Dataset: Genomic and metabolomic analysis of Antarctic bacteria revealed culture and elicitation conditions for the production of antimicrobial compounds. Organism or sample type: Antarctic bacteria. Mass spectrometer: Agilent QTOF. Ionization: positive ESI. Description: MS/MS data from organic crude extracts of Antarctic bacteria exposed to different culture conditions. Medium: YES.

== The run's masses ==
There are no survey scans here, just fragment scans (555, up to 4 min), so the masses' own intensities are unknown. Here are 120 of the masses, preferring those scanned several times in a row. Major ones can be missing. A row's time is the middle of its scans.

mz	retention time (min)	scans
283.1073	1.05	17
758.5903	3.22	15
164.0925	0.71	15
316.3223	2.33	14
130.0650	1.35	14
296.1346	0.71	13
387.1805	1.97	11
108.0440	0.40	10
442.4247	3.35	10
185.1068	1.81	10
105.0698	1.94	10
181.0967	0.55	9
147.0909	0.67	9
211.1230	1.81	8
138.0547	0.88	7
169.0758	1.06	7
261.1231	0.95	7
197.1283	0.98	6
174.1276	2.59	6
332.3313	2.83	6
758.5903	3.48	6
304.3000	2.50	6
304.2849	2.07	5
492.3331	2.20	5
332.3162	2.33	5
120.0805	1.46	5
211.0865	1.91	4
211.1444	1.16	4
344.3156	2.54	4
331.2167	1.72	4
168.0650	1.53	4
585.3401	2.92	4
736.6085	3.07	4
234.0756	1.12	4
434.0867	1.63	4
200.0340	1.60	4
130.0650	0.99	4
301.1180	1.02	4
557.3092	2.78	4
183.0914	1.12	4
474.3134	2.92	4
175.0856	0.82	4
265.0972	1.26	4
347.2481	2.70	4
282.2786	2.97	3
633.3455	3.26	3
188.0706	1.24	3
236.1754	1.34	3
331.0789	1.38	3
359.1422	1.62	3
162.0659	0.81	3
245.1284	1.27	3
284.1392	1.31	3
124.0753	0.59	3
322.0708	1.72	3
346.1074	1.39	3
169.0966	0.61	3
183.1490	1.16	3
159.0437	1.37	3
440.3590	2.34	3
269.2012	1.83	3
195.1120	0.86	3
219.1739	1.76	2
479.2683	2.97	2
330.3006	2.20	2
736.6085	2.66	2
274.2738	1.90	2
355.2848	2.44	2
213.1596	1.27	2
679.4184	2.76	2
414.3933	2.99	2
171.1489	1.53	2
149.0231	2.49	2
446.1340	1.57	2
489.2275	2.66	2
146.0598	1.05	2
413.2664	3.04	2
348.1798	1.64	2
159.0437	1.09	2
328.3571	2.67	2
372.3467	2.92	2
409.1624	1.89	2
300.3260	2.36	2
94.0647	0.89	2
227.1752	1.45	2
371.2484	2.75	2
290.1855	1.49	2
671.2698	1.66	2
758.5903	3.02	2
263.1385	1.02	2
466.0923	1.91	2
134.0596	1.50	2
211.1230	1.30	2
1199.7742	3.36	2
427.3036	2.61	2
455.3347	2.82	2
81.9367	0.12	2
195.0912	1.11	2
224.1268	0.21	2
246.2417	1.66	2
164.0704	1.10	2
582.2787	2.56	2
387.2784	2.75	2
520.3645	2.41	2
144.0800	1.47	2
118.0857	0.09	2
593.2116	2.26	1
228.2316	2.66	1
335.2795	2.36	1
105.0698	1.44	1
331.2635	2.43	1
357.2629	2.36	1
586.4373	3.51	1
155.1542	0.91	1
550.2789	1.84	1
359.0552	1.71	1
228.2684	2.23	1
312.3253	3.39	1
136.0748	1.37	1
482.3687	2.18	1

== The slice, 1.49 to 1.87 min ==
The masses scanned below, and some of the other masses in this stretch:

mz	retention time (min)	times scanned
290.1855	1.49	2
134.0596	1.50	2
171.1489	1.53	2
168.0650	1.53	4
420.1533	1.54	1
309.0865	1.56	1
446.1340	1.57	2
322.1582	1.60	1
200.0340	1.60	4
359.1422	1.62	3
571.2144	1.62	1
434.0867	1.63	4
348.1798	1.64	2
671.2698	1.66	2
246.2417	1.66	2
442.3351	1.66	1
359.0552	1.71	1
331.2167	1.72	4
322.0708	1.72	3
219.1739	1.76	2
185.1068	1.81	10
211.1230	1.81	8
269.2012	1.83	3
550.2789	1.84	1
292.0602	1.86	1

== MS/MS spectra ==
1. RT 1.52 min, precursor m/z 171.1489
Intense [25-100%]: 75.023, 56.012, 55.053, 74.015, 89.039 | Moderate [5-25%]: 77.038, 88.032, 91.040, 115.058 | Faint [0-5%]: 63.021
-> Likely formula C9H18N2O ([M+H]+, ion C9H19N2O+).
Assigned peaks:
55.053: C4H7+
56.012: C2H2NO+
63.021: C5H3+
77.038: C6H5+
89.039: C7H5+

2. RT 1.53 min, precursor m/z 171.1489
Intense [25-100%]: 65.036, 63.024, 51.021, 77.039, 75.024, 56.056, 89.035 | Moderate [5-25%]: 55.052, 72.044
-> Likely formula C9H18N2O ([M+H]+, ion C9H19N2O+). A better scan would help confirm this.
Ranked candidates for C9H18N2O [M+H]+:
6% O=NN1CCCCCCCCC1 (in silico)
4% 1-Cyclohexyl-3-ethylurea, CCNC(=O)NC1CCCCC1
4% 3-Cyclohexyl-1,1-dimethylurea, CN(C)C(=O)NC1CCCCC1
86% other
Assigned peaks:
51.021: C4H3+
63.024: C5H3+
72.044: C3H6NO+ (C6H13N lost)
77.039: C6H5+

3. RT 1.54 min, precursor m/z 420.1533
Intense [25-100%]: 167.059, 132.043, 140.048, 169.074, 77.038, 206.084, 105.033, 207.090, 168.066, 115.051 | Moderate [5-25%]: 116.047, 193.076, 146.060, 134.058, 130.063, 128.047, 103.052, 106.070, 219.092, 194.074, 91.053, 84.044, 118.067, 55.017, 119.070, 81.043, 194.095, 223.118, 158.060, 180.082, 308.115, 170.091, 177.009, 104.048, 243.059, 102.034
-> Small ions: 102.034 C7H4N+, 55.017 C3H3O+. Candidate ion formulas, none certain: C23H22N3O5+, score 0.30.

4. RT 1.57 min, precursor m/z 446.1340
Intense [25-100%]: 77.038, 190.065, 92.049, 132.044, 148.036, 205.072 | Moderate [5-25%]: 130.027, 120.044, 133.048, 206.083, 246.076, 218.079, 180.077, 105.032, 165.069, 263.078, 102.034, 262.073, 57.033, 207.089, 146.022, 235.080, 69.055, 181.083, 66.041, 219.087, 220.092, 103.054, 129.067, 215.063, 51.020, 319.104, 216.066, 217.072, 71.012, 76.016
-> Small ions: 103.054 C8H7+, 102.034 C7H4N+, 71.012 C3H3O2+, 57.033 C3H5O+.

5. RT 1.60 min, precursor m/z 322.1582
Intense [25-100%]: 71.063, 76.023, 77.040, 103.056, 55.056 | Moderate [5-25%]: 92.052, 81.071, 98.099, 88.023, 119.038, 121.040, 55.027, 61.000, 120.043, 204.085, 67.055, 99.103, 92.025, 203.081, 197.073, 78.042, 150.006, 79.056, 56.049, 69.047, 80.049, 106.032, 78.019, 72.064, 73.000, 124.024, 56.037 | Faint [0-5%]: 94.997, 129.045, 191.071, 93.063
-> Small ions: 81.071 C6H9+, 80.049 C5H6N+, 67.055 C5H7+, 56.049 C3H6N+.

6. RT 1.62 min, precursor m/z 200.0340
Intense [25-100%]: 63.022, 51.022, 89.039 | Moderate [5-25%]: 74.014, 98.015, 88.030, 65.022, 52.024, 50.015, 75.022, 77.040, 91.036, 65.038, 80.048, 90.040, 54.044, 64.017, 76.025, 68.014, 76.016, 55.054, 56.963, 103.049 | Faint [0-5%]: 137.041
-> Ion formula probably C11H6NO3+.
Assigned peaks:
63.022: C5H3+
64.017: C4H2N+
68.014: C3H2NO+

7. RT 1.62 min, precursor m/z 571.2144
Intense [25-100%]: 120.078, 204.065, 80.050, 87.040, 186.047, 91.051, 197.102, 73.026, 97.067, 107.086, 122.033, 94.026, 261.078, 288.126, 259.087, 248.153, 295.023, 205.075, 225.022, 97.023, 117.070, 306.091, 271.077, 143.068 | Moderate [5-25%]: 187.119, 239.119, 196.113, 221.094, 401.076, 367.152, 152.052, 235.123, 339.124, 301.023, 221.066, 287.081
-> Small ions: 117.070 C9H9+, 107.086 C8H11+, 80.050 C5H6N+.

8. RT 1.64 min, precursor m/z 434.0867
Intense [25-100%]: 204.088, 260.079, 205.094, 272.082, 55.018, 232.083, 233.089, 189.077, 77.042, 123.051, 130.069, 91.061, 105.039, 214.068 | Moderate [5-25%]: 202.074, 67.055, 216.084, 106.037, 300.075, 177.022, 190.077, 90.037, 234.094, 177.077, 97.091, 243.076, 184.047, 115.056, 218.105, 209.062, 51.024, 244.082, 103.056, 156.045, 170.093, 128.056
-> Small ions: 67.055 C5H7+, 55.018 C3H3O+, 51.024 C4H3+.

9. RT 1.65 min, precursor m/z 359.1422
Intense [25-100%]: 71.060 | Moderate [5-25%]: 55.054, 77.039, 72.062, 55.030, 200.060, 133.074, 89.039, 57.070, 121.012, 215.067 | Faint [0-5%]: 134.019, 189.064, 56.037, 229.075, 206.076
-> Small ions: 77.039 C6H5+, 71.060 C3H7N2+, 57.070 C4H9+, 55.054 C4H7+, 55.030 C2H3N2+.

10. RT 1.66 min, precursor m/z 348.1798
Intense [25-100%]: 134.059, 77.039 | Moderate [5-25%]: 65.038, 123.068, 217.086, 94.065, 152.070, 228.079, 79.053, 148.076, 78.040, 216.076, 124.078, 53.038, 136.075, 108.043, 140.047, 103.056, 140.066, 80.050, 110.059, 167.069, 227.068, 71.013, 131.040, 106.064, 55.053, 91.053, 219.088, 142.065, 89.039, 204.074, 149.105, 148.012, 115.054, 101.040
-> Ion formula probably C19H26NO5+. A better scan would help confirm this.
Assigned peaks:
53.038: C4H5+
55.053: C4H7+
65.038: C5H5+
71.013: C3H3O2+
77.039: C6H5+
79.053: C6H7+
80.050: C5H6N+
89.039: C7H5+
91.053: C7H7+
94.065: C6H8N+
101.040: C8H5+
106.064: C7H8N+
108.043: C6H6NO+
110.059: C6H8NO+
115.054: C9H7+
134.059: C8H8NO+
136.075: C8H10NO+
142.065: C10H8N+
148.076: C9H10NO+
152.070: C8H10NO2+
167.069: C9H11O3+
217.086: C13H13O3+

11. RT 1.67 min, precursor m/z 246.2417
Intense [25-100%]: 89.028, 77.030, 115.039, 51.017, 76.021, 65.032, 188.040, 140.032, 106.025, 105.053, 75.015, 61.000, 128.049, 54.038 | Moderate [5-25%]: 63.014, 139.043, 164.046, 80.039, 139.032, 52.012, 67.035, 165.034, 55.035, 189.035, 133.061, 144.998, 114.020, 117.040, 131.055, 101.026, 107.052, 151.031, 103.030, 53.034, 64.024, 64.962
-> Ion formula probably C14H32NO2+. Much of the strong signal is not assigned to this ion.

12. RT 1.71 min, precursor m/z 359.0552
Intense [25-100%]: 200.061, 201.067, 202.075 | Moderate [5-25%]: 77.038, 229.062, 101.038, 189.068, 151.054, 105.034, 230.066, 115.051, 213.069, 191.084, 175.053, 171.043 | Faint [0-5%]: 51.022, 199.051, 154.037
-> Candidate ion formulas, none certain: C13H15N2O8S+, score 0.17.

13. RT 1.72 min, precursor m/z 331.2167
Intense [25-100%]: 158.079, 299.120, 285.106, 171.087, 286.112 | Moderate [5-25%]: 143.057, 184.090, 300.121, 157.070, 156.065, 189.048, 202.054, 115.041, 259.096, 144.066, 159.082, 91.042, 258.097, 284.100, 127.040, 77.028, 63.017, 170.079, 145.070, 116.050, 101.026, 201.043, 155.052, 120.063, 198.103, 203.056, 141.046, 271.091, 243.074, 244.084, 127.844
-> Ion formula probably C23H27N2+. A better scan would help confirm this. Much of the strong signal is not assigned to this ion.

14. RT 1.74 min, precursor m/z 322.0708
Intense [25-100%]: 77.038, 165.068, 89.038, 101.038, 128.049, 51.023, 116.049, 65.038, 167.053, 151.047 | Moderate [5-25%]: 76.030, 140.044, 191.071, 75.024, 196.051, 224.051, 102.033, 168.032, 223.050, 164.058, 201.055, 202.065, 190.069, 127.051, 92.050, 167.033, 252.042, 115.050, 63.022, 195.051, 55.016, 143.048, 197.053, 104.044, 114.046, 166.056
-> Ion formula probably C18H12NO5+.
Assigned peaks:
51.023: C4H3+
63.022: C5H3+
65.038: C5H5+
77.038: C6H5+
89.038: C7H5+
92.050: C6H6N+
101.038: C8H5+
102.033: C7H4N+
116.049: C8H6N+
128.049: C9H6N+
143.048: C10H7O+
165.068: C13H9+
167.033: C8H7O4+
201.055: C12H9O3+
202.065: C15H8N+

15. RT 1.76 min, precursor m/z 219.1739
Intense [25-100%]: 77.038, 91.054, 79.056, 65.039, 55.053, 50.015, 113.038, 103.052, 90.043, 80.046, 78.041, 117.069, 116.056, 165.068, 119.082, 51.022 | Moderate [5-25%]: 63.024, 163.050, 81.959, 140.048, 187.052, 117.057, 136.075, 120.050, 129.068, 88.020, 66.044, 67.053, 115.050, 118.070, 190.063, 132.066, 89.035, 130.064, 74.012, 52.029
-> Ion formula probably C15H23O+.

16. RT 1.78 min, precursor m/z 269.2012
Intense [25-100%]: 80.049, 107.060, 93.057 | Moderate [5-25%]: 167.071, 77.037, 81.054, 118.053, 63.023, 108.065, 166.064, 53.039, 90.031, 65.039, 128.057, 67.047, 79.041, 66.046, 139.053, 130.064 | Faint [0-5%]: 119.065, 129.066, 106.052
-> Likely 6PPD, CC(C)CC(C)Nc1ccc(Nc2ccccc2)cc1 (C18H24N2, [M+H]+). Likely class: Organonitrogen compounds.
Ranked candidates for C18H24N2 [M+H]+:
88% 6PPD, CC(C)CC(C)Nc1ccc(Nc2ccccc2)cc1
4% 4-N-hexan-2-yl-1-N-phenylbenzene-1,4-diamine, CCCCC(C)Nc1ccc(Nc2ccccc2)cc1
8% other
Assigned peaks:
53.039: C4H5+
63.023: C5H3+
65.039: C5H5+
77.037: C6H5+ phenyl
80.049: C5H6N+
107.060: C6H7N2+
130.064: C9H8N+
139.053: C11H7+

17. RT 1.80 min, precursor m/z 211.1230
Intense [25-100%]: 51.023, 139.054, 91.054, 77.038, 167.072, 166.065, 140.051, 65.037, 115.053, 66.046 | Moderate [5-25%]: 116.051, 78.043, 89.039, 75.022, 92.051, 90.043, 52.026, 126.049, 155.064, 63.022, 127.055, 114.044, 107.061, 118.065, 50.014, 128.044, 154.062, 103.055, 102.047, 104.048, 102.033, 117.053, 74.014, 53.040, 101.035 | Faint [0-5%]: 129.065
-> Likely formula C14H14N2 ([M+H]+, ion C14H15N2+).
Ranked candidates for C14H14N2 [M+H]+:
7% N,N-diphenylaziridin-1-amine, c1ccc(N(c2ccccc2)N2CC2)cc1
5% 2-ethenyl-1,1-diphenylhydrazine, C=CNN(c1ccccc1)c1ccccc1
88% other
Assigned peaks:
51.023: C4H3+
53.040: C4H5+
63.022: C5H3+
65.037: C5H5+
77.038: C6H5+
89.039: C7H5+
91.054: C7H7+
102.033: C7H4N+
103.055: C8H7+
104.048: C7H6N+
107.061: C6H7N2+
115.053: C9H7+ (C5H8N2 lost)
118.065: C8H8N+ (C6H7N lost)
127.055: C10H7+ (C4H8N2 lost)
139.054: C11H7+ (C3H8N2 lost)
166.065: C12H8N+ (C2H7N lost)

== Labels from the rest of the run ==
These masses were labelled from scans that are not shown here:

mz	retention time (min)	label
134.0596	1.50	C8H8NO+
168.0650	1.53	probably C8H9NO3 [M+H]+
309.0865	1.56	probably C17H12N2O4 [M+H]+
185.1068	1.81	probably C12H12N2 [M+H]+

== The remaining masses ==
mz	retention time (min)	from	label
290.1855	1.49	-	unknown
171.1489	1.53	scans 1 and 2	probably C9H18N2O [M+H]+
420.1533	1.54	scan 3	unknown
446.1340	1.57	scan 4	unknown
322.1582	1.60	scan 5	unknown
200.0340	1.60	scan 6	tentatively C11H6NO3+
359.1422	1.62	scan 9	unknown
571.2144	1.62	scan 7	unknown
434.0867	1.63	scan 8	unknown
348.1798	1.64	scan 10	tentatively C19H26NO5+
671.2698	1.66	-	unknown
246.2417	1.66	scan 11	tentatively C14H32NO2+ (the spectrum may be mixed)
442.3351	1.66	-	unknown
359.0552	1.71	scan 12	unknown
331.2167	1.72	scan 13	tentatively C23H27N2+ (the spectrum may be mixed)
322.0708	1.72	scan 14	tentatively C18H12NO5+
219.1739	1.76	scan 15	tentatively C15H23O+
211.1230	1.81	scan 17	probably C14H14N2 [M+H]+
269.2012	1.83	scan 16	likely 6PPD, C18H24N2 [M+H]+, usually a lab contaminant
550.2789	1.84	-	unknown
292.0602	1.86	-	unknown